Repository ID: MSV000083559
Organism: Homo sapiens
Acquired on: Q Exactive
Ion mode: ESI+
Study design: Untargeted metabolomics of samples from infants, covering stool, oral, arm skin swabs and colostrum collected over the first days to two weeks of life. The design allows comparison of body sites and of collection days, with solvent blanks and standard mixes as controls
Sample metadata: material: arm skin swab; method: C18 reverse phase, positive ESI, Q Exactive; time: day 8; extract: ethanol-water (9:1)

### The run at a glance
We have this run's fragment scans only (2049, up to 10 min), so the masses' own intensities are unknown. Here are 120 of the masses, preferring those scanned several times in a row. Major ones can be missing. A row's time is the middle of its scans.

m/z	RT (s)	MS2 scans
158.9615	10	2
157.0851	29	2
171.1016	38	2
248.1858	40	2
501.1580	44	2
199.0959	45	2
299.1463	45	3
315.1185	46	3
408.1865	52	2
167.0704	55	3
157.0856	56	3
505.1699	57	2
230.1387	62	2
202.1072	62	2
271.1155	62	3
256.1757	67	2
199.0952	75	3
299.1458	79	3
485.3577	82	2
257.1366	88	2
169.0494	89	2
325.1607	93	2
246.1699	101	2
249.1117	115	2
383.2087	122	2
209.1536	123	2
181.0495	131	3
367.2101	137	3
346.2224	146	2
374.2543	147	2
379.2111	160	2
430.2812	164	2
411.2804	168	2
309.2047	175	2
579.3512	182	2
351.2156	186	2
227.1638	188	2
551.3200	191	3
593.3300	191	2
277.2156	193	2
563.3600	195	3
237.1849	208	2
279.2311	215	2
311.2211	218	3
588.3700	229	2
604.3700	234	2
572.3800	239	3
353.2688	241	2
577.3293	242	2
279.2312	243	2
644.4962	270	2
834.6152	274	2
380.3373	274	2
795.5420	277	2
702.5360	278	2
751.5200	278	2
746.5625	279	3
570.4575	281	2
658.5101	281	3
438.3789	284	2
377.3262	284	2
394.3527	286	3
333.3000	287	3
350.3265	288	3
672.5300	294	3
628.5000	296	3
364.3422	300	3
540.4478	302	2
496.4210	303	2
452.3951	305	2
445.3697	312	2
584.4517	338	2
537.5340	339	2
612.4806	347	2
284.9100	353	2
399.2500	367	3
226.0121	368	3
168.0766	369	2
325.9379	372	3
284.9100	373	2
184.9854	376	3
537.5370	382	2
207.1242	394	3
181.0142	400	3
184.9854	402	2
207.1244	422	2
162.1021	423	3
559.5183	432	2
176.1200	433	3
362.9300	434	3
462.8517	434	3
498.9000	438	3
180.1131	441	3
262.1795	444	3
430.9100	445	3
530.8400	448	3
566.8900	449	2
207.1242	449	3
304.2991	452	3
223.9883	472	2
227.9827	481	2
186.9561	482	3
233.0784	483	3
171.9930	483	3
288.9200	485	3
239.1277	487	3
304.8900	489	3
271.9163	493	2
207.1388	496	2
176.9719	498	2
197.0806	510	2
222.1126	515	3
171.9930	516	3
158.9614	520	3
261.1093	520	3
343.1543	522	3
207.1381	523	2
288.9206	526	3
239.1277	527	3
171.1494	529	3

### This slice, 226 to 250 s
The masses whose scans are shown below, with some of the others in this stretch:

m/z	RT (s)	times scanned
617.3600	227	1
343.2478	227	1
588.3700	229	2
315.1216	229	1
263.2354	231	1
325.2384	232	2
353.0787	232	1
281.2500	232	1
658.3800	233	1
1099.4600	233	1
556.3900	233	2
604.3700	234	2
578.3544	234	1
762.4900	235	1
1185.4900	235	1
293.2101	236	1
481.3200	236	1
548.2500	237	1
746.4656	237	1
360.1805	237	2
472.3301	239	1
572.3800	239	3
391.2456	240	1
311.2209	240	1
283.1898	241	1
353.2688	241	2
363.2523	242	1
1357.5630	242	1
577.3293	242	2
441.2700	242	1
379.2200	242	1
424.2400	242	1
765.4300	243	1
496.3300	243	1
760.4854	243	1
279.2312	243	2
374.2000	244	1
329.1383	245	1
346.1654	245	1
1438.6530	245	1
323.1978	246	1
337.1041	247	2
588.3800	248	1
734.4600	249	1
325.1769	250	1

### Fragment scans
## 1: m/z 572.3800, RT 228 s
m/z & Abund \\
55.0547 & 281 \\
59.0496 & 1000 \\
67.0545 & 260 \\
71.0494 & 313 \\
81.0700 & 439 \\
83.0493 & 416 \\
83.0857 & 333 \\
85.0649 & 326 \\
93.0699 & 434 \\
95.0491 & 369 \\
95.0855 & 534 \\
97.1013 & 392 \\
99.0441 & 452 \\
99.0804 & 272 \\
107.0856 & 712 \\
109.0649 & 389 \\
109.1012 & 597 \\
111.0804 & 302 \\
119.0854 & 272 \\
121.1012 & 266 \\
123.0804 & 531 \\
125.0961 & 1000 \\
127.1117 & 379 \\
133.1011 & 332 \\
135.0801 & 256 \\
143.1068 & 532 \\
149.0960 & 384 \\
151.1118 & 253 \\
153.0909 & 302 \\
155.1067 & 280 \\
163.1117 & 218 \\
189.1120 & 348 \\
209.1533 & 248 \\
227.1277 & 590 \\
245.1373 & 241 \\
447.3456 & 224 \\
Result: Likely formula C30H50O9 ([M+NH4]+, ion C30H54NO9+). A better scan would help confirm this.
Assigned peaks: 447.3456 C28H47O4+; 245.1373 C12H21O5+; 227.1277 C12H19O4+; 209.1533 C13H21O2+; 189.1120 C9H17O4+; 163.1117 C11H15O+; 155.1067 C9H15O2+; 153.0909 C9H13O2+; 151.1118 C10H15O+; 149.0960 C10H13O+; 143.1068 C8H15O2+; 135.0801 C9H11O+; 133.1011 C10H13+; 127.1117 C8H15O+; 119.0854 C9H11+; 111.0804 C7H11O+; 109.1012 C8H13+; 109.0649 C7H9O+; 107.0856 C8H11+; 99.0804 C6H11O+; 99.0441 C5H7O2+; 97.1013 C7H13+; 95.0855 C7H11+; 95.0491 C6H7O+; 93.0699 C7H9+; 85.0649 C5H9O+; 83.0857 C6H11+; 83.0493 C5H7O+; 81.0700 C6H9+; 71.0494 C4H7O+; 67.0545 C5H7+; 59.0496 C3H7O+; 55.0547 C4H7+

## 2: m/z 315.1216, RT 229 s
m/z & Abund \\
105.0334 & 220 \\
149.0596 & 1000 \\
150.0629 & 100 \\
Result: [M+H]+ of C18H18O5, probably Diethylene glycol dibenzoate, O=C(OCCOCCOC(=O)c1ccccc1)c1ccccc1.
Structure candidates for C18H18O5 [M+H]+, most likely first: Diethylene glycol dibenzoate, O=C(OCCOCCOC(=O)c1ccccc1)c1ccccc1: 0.84; not listed: 0.16
Assigned peaks: 149.0596 C9H9O2+ (*CCOC(=O)c1ccccc1); 105.0334 C7H5O+ benzoyl

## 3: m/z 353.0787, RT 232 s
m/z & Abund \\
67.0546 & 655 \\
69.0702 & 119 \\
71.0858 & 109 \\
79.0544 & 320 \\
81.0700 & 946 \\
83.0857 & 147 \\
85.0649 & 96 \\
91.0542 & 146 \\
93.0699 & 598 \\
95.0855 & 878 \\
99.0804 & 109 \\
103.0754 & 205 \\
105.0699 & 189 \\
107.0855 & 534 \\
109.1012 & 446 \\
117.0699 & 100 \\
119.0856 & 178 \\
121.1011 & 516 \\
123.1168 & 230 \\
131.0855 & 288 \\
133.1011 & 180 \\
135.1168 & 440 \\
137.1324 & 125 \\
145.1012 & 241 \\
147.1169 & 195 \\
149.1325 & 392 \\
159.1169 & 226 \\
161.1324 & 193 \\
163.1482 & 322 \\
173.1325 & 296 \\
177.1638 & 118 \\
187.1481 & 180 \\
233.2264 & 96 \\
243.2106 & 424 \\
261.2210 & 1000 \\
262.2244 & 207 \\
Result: Comes out with scan 2, and the two masses fit one molecule, C18H18O5, as [M+H]+ there and [M+K]+ here. The ion is then C18H18KO5+.
Assigned peaks: 159.1169 C12H15+; 147.1169 C11H15+; 145.1012 C11H13+; 135.1168 C10H15+; 133.1011 C10H13+; 131.0855 C10H11+; 119.0856 C9H11+; 117.0699 C9H9+; 109.1012 C8H13+; 107.0855 C8H11+; 105.0699 C8H9+; 103.0754 C5H11O2+; 99.0804 C6H11O+; 95.0855 C7H11+; 93.0699 C7H9+; 91.0542 C7H7+; 85.0649 C5H9O+; 83.0857 C6H11+; 81.0700 C6H9+; 79.0544 C6H7+; 71.0858 C5H11+; 69.0702 C5H9+; 67.0546 C5H7+

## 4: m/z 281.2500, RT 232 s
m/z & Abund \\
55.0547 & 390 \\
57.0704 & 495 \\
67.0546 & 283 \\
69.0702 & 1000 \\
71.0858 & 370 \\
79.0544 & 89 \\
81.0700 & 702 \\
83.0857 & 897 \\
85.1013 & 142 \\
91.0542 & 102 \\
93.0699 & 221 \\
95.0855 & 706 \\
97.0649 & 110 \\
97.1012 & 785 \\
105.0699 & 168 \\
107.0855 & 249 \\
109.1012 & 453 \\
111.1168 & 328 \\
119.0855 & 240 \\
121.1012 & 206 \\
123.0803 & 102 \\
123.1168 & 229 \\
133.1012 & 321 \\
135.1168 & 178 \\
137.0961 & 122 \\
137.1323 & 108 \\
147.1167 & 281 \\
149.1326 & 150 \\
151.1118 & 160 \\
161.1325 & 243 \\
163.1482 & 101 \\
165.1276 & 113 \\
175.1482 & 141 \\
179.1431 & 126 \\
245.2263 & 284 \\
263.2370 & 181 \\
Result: By mass alone: 81.0700 C6H9+, 79.0544 C6H7+, 71.0858 C5H11+, 69.0702 C5H9+, 67.0546 C5H7+, 57.0704 C4H9+, 55.0547 C4H7+.

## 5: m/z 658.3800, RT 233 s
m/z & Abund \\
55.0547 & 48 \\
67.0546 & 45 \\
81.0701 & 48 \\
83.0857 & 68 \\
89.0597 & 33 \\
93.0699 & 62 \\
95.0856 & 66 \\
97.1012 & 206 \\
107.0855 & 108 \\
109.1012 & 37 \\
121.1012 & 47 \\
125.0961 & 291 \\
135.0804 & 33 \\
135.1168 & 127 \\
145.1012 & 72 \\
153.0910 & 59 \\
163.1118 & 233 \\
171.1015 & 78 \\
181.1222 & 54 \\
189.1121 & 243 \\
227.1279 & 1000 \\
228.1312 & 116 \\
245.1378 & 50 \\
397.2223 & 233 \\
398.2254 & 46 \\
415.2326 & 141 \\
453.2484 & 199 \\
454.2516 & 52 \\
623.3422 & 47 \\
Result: Likely formula C33H52O12 ([M+NH4]+, ion C33H56NO12+). A better scan would help confirm this.
Assigned peaks: 623.3422 C33H51O11+ loss of H2O + NH3; 453.2484 C24H37O8+; 415.2326 C21H35O8+; 397.2223 C21H33O7+; 245.1378 C12H21O5+; 227.1279 C12H19O4+; 189.1121 C9H17O4+; 181.1222 C11H17O2+; 171.1015 C9H15O3+; 163.1118 C11H15O+; 153.0910 C9H13O2+; 145.1012 C11H13+; 135.1168 C10H15+; 107.0855 C8H11+; 97.1012 C7H13+; 95.0856 C7H11+; 93.0699 C7H9+; 83.0857 C6H11+; 81.0701 C6H9+; 67.0546 C5H7+; 55.0547 C4H7+

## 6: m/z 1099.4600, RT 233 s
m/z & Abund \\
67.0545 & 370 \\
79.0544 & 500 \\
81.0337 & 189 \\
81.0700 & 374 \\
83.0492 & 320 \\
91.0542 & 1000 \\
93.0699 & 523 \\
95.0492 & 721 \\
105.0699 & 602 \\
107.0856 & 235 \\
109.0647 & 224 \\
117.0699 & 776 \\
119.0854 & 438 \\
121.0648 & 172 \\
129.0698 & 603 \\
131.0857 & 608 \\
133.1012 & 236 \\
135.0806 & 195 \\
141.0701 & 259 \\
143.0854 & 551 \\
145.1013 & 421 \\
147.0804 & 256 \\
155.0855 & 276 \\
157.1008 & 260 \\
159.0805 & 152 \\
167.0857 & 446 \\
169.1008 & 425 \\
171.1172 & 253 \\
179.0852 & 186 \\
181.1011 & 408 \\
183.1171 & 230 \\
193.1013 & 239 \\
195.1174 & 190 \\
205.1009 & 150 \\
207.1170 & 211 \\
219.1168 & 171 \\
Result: By mass alone: 171.1172 C13H15+, 169.1008 C13H13+, 157.1008 C12H13+, 155.0855 C12H11+, 145.1013 C11H13+, 143.0854 C11H11+, 141.0701 C11H9+, 133.1012 C10H13+, 131.0857 C10H11+, 129.0698 C10H9+, 119.0854 C9H11+, 117.0699 C9H9+, 107.0856 C8H11+, 105.0699 C8H9+, 93.0699 C7H9+, 91.0542 C7H7+, 81.0700 C6H9+, 79.0544 C6H7+, 67.0545 C5H7+.

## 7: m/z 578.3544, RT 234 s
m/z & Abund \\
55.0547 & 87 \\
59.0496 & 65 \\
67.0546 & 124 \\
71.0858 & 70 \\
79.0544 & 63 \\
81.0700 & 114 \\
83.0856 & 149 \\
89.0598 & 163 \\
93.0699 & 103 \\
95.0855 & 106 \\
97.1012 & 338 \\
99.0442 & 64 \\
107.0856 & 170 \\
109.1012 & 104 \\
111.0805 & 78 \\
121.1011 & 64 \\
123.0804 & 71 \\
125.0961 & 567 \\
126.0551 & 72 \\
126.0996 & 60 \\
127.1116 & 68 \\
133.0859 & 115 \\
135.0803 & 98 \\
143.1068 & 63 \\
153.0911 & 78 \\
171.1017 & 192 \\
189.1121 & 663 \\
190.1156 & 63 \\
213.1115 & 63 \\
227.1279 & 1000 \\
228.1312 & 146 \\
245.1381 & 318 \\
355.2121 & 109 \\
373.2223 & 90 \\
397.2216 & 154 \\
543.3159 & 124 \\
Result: Best ion formula, uncertain: C28H52NO11+.
Assigned peaks: 543.3159 C28H47O10+ loss of H2O + NH3; 373.2223 C19H33O7+; 355.2121 C19H31O6+; 245.1381 C12H21O5+; 227.1279 C12H19O4+; 213.1115 C11H17O4+; 189.1121 C9H17O4+; 171.1017 C9H15O3+; 153.0911 C9H13O2+; 143.1068 C8H15O2+; 135.0803 C9H11O+; 133.0859 C6H13O3+; 127.1116 C8H15O+; 111.0805 C7H11O+; 109.1012 C8H13+; 107.0856 C8H11+; 99.0442 C5H7O2+; 97.1012 C7H13+; 95.0855 C7H11+; 93.0699 C7H9+; 89.0598 C4H9O2+; 83.0856 C6H11+; 81.0700 C6H9+; 79.0544 C6H7+; 71.0858 C5H11+; 67.0546 C5H7+; 59.0496 C3H7O+; 55.0547 C4H7+

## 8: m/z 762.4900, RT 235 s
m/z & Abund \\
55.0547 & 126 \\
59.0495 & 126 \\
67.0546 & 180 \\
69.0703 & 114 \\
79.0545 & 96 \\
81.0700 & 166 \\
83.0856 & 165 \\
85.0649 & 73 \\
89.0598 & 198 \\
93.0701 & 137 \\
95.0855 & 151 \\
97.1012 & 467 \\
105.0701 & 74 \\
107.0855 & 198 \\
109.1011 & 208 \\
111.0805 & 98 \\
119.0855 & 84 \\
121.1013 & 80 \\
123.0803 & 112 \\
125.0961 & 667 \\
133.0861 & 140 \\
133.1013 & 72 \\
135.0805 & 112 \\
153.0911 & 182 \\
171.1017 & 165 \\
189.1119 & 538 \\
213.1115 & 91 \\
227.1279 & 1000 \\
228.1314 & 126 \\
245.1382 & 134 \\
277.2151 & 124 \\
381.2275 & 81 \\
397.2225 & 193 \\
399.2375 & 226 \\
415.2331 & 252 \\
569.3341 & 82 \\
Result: By mass alone: 133.1013 C10H13+, 119.0855 C9H11+, 109.1011 C8H13+, 107.0855 C8H11+, 105.0701 C8H9+, 97.1012 C7H13+, 95.0855 C7H11+, 93.0701 C7H9+, 89.0598 C4H9O2+, 83.0856 C6H11+, 81.0700 C6H9+, 79.0545 C6H7+, 69.0703 C5H9+, 67.0546 C5H7+, 59.0495 C3H7O+, 55.0547 C4H7+.

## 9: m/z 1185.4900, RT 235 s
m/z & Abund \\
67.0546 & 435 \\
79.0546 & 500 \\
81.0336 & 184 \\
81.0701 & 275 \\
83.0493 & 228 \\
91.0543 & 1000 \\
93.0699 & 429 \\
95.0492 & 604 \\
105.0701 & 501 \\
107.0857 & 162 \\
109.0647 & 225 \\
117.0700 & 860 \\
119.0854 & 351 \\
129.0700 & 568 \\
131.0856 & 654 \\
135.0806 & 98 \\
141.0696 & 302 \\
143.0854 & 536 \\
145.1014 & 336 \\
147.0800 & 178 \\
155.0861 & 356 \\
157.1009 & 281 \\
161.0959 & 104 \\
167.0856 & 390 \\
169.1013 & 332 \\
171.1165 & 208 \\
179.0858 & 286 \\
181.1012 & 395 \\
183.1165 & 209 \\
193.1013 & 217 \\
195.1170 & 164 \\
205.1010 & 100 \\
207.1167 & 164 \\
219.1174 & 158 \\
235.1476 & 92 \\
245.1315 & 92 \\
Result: By mass alone: 171.1165 C13H15+, 169.1013 C13H13+, 157.1009 C12H13+, 155.0861 C12H11+, 145.1014 C11H13+, 143.0854 C11H11+, 141.0696 C11H9+, 131.0856 C10H11+, 129.0700 C10H9+, 119.0854 C9H11+, 117.0700 C9H9+, 107.0857 C8H11+, 105.0701 C8H9+, 93.0699 C7H9+, 91.0543 C7H7+, 81.0701 C6H9+, 79.0546 C6H7+, 67.0546 C5H7+.

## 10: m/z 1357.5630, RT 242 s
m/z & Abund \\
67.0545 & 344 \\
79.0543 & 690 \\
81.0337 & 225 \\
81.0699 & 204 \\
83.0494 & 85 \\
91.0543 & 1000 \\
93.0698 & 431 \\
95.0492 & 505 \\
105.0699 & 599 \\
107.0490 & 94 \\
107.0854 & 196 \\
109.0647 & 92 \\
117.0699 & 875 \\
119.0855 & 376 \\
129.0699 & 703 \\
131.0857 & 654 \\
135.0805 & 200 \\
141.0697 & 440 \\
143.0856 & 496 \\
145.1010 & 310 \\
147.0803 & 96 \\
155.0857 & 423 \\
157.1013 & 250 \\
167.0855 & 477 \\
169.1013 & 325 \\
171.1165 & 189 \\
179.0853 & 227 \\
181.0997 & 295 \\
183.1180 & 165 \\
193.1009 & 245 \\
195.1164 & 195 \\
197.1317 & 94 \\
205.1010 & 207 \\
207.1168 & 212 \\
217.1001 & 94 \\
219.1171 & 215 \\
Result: By mass alone: 171.1165 C13H15+, 169.1013 C13H13+, 157.1013 C12H13+, 155.0857 C12H11+, 145.1010 C11H13+, 143.0856 C11H11+, 141.0697 C11H9+, 131.0857 C10H11+, 129.0699 C10H9+, 119.0855 C9H11+, 117.0699 C9H9+, 107.0854 C8H11+, 105.0699 C8H9+, 93.0698 C7H9+, 91.0543 C7H7+, 81.0699 C6H9+, 79.0543 C6H7+, 67.0545 C5H7+.

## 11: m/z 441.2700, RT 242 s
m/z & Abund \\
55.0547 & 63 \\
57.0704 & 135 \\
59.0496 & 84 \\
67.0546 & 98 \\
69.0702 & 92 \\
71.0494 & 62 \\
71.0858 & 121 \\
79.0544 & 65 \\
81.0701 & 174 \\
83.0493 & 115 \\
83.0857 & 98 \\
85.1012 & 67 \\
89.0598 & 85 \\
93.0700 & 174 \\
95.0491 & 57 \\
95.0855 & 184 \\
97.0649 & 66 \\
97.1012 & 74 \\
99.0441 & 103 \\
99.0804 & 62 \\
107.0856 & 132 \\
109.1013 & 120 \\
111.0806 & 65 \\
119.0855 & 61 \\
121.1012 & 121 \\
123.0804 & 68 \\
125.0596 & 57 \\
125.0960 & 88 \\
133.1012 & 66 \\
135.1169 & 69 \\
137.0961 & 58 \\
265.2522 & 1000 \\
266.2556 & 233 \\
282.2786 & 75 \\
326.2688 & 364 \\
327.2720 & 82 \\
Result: By mass alone: 135.1169 C10H15+, 133.1012 C10H13+, 119.0855 C9H11+, 109.1013 C8H13+, 107.0856 C8H11+, 97.1012 C7H13+, 95.0855 C7H11+, 93.0700 C7H9+, 89.0598 C4H9O2+, 85.1012 C6H13+, 83.0857 C6H11+, 81.0701 C6H9+, 79.0544 C6H7+, 71.0858 C5H11+, 69.0702 C5H9+, 67.0546 C5H7+, 59.0496 C3H7O+, 57.0704 C4H9+, 55.0547 C4H7+. Tentative formulas, best first: C21H37N4O6+ 0.11.

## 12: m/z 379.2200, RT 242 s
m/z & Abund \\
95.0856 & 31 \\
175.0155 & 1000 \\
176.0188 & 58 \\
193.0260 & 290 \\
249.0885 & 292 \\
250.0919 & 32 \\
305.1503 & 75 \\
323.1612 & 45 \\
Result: Unassigned.

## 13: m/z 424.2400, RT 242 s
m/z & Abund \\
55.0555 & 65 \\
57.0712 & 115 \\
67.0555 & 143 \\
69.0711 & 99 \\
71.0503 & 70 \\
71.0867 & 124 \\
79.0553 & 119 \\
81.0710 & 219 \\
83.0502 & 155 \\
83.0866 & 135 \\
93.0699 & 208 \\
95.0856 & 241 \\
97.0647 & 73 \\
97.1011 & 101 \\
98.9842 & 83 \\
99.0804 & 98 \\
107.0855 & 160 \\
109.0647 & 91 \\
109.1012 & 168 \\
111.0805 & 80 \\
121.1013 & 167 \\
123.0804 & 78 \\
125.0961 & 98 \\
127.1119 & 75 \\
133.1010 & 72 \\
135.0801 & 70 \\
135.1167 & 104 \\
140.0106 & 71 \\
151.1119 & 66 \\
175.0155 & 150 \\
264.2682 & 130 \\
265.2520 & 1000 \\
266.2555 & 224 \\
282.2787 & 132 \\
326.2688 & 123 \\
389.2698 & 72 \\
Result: By mass alone: 135.1167 C10H15+, 133.1010 C10H13+, 109.1012 C8H13+, 107.0855 C8H11+, 97.1011 C7H13+, 95.0856 C7H11+, 93.0699 C7H9+, 83.0866 C6H11+, 83.0502 C5H7O+, 81.0710 C6H9+, 79.0553 C6H7+.

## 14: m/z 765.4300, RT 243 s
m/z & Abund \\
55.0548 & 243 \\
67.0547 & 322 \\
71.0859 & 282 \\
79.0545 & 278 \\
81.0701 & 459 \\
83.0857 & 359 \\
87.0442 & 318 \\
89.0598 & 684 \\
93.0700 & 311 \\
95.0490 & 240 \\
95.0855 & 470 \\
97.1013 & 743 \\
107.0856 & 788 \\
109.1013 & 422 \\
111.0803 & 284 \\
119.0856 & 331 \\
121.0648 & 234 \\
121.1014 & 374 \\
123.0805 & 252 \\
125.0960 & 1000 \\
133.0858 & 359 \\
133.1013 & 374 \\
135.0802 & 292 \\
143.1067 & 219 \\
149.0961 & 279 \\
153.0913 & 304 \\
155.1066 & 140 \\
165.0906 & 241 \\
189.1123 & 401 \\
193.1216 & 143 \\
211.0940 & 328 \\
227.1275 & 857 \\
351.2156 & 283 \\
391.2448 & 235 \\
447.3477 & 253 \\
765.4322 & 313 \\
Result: By mass alone: 133.1013 C10H13+, 119.0856 C9H11+, 109.1013 C8H13+, 107.0856 C8H11+, 97.1013 C7H13+, 95.0855 C7H11+, 93.0700 C7H9+, 89.0598 C4H9O2+, 87.0442 C4H7O2+, 83.0857 C6H11+, 81.0701 C6H9+, 79.0545 C6H7+, 71.0859 C5H11+, 67.0547 C5H7+, 55.0548 C4H7+.

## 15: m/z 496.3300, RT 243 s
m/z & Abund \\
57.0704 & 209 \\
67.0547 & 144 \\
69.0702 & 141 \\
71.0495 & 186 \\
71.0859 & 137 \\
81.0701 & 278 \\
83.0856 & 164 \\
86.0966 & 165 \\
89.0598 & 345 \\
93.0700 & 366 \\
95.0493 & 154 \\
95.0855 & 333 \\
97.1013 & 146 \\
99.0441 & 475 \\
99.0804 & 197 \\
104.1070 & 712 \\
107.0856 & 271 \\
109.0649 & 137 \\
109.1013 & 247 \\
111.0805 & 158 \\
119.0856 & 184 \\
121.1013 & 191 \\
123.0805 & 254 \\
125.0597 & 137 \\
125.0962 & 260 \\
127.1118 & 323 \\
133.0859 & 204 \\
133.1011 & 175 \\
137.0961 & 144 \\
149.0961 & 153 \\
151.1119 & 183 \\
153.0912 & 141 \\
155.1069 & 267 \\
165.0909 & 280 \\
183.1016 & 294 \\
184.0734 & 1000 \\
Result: By mass alone: 133.1011 C10H13+, 119.0856 C9H11+, 109.1013 C8H13+, 107.0856 C8H11+, 104.1070 C5H14NO+, 97.1013 C7H13+, 95.0855 C7H11+, 93.0700 C7H9+, 89.0598 C4H9O2+, 86.0966 C5H12N+, 83.0856 C6H11+, 81.0701 C6H9+, 71.0859 C5H11+, 69.0702 C5H9+, 67.0547 C5H7+, 57.0704 C4H9+. Tentative formulas, best first: C24H50NO7S+ 0.15.

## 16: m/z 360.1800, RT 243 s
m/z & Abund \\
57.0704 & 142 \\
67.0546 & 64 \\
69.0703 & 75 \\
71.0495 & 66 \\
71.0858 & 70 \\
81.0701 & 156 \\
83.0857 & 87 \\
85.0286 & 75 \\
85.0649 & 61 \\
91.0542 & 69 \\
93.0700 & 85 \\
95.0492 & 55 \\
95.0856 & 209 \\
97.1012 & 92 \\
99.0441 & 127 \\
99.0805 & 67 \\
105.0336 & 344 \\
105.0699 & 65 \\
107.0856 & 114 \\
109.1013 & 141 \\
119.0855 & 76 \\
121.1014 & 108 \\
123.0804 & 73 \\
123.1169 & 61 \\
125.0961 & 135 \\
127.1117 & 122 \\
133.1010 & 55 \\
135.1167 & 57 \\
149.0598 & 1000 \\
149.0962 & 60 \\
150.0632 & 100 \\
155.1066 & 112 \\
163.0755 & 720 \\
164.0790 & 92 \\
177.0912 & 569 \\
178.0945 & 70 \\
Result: Likely formula C20H22O5 ([M+NH4]+, ion C20H26NO5+).
Structure candidates for C20H22O5 [M+NH4]+, most likely first: Di(propylene glycol) dibenzoate, CC(COCC(C)OC(=O)c1ccccc1)OC(=O)c1ccccc1: 0.05; O=C(CCc1ccccc1)OCCOCCOC(=O)c1ccccc1 (in silico): 0.05; not listed: 0.90
Assigned peaks: 177.0912 C11H13O2+; 163.0755 C10H11O2+; 155.1066 C9H15O2+; 149.0962 C10H13O+; 149.0598 C9H9O2+; 135.1167 C10H15+; 133.1010 C10H13+; 127.1117 C8H15O+; 123.1169 C9H15+; 119.0855 C9H11+; 109.1013 C8H13+; 107.0856 C8H11+; 105.0699 C8H9+; 105.0336 C7H5O+; 99.0805 C6H11O+; 99.0441 C5H7O2+; 97.1012 C7H13+; 95.0856 C7H11+; 95.0492 C6H7O+; 93.0700 C7H9+; 91.0542 C7H7+; 85.0649 C5H9O+; 85.0286 C4H5O2+; 83.0857 C6H11+; 81.0701 C6H9+; 71.0858 C5H11+; 71.0495 C4H7O+; 69.0703 C5H9+; 67.0546 C5H7+; 57.0704 C4H9+

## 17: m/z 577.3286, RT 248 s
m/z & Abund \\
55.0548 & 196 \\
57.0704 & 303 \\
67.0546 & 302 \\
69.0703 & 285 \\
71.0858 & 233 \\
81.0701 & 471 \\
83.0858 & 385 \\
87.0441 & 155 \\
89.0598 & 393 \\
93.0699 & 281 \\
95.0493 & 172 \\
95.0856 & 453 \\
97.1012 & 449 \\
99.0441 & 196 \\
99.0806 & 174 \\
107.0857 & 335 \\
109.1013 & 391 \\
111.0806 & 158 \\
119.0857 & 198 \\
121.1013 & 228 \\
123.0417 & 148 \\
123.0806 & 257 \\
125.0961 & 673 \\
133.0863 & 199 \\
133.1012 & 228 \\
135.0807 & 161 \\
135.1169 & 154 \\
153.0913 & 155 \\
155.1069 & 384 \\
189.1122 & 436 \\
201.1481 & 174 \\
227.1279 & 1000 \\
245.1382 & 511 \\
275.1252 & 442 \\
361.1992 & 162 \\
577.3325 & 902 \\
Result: By mass alone: 135.1169 C10H15+, 133.1012 C10H13+, 133.0863 C6H13O3+, 119.0857 C9H11+, 109.1013 C8H13+, 107.0857 C8H11+, 97.1012 C7H13+, 95.0856 C7H11+, 93.0699 C7H9+, 89.0598 C4H9O2+, 87.0441 C4H7O2+, 83.0858 C6H11+, 81.0701 C6H9+, 71.0858 C5H11+, 69.0703 C5H9+, 67.0546 C5H7+, 57.0704 C4H9+, 55.0548 C4H7+. Tentative formulas, best first: C32H50O7P+ 0.33.

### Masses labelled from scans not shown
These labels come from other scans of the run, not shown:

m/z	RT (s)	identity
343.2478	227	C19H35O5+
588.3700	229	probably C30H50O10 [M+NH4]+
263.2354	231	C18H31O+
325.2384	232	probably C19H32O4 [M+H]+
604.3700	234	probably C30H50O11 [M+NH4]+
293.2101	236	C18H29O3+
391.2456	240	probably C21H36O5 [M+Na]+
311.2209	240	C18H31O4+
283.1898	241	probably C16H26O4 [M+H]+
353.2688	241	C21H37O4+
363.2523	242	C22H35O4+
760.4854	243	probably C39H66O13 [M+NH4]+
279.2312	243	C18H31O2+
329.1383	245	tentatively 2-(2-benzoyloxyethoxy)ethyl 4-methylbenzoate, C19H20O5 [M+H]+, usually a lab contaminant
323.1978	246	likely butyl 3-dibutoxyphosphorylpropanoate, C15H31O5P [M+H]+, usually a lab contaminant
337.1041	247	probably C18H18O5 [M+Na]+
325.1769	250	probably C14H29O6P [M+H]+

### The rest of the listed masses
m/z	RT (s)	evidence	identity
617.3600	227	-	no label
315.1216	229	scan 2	likely Diethylene glycol dibenzoate, C18H18O5 [M+H]+, usually a lab contaminant
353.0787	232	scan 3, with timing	probably [M+K]+ of the molecule that gives 315.1216 (likely Diethylene glycol dibenzoate), usually a lab contaminant
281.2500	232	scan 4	no label
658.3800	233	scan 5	probably C33H52O12 [M+NH4]+
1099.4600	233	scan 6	no label
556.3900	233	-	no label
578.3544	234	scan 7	tentatively C28H52NO11+
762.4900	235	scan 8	no label
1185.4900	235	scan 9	no label
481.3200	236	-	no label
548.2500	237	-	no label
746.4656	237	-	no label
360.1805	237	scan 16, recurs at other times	probably C20H22O5 [M+NH4]+ (perhaps background, or a peak's tail)
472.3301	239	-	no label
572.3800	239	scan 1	probably C30H50O9 [M+NH4]+
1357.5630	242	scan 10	no label
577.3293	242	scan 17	no label
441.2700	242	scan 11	no label
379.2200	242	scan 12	no label
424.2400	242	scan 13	no label
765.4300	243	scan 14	no label
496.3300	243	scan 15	no label
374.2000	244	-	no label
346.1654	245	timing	probably [M+NH4]+ of the molecule that gives 329.1383 (tentatively 2-(2-benzoyloxyethoxy)ethyl 4-methylbenzoate), usually a lab contaminant
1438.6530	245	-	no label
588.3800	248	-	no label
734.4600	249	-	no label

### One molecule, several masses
- At 229 s, 2 masses probably come from one molecule, likely Diethylene glycol dibenzoate (C18H18O5), usually a lab contaminant: 315.1216 [M+H]+ and 353.0787 [M+K]+.
- At 245 s, 2 masses probably come from one molecule, tentatively 2-(2-benzoyloxyethoxy)ethyl 4-methylbenzoate (C19H20O5), usually a lab contaminant: 329.1383 [M+H]+ and 346.1654 [M+NH4]+.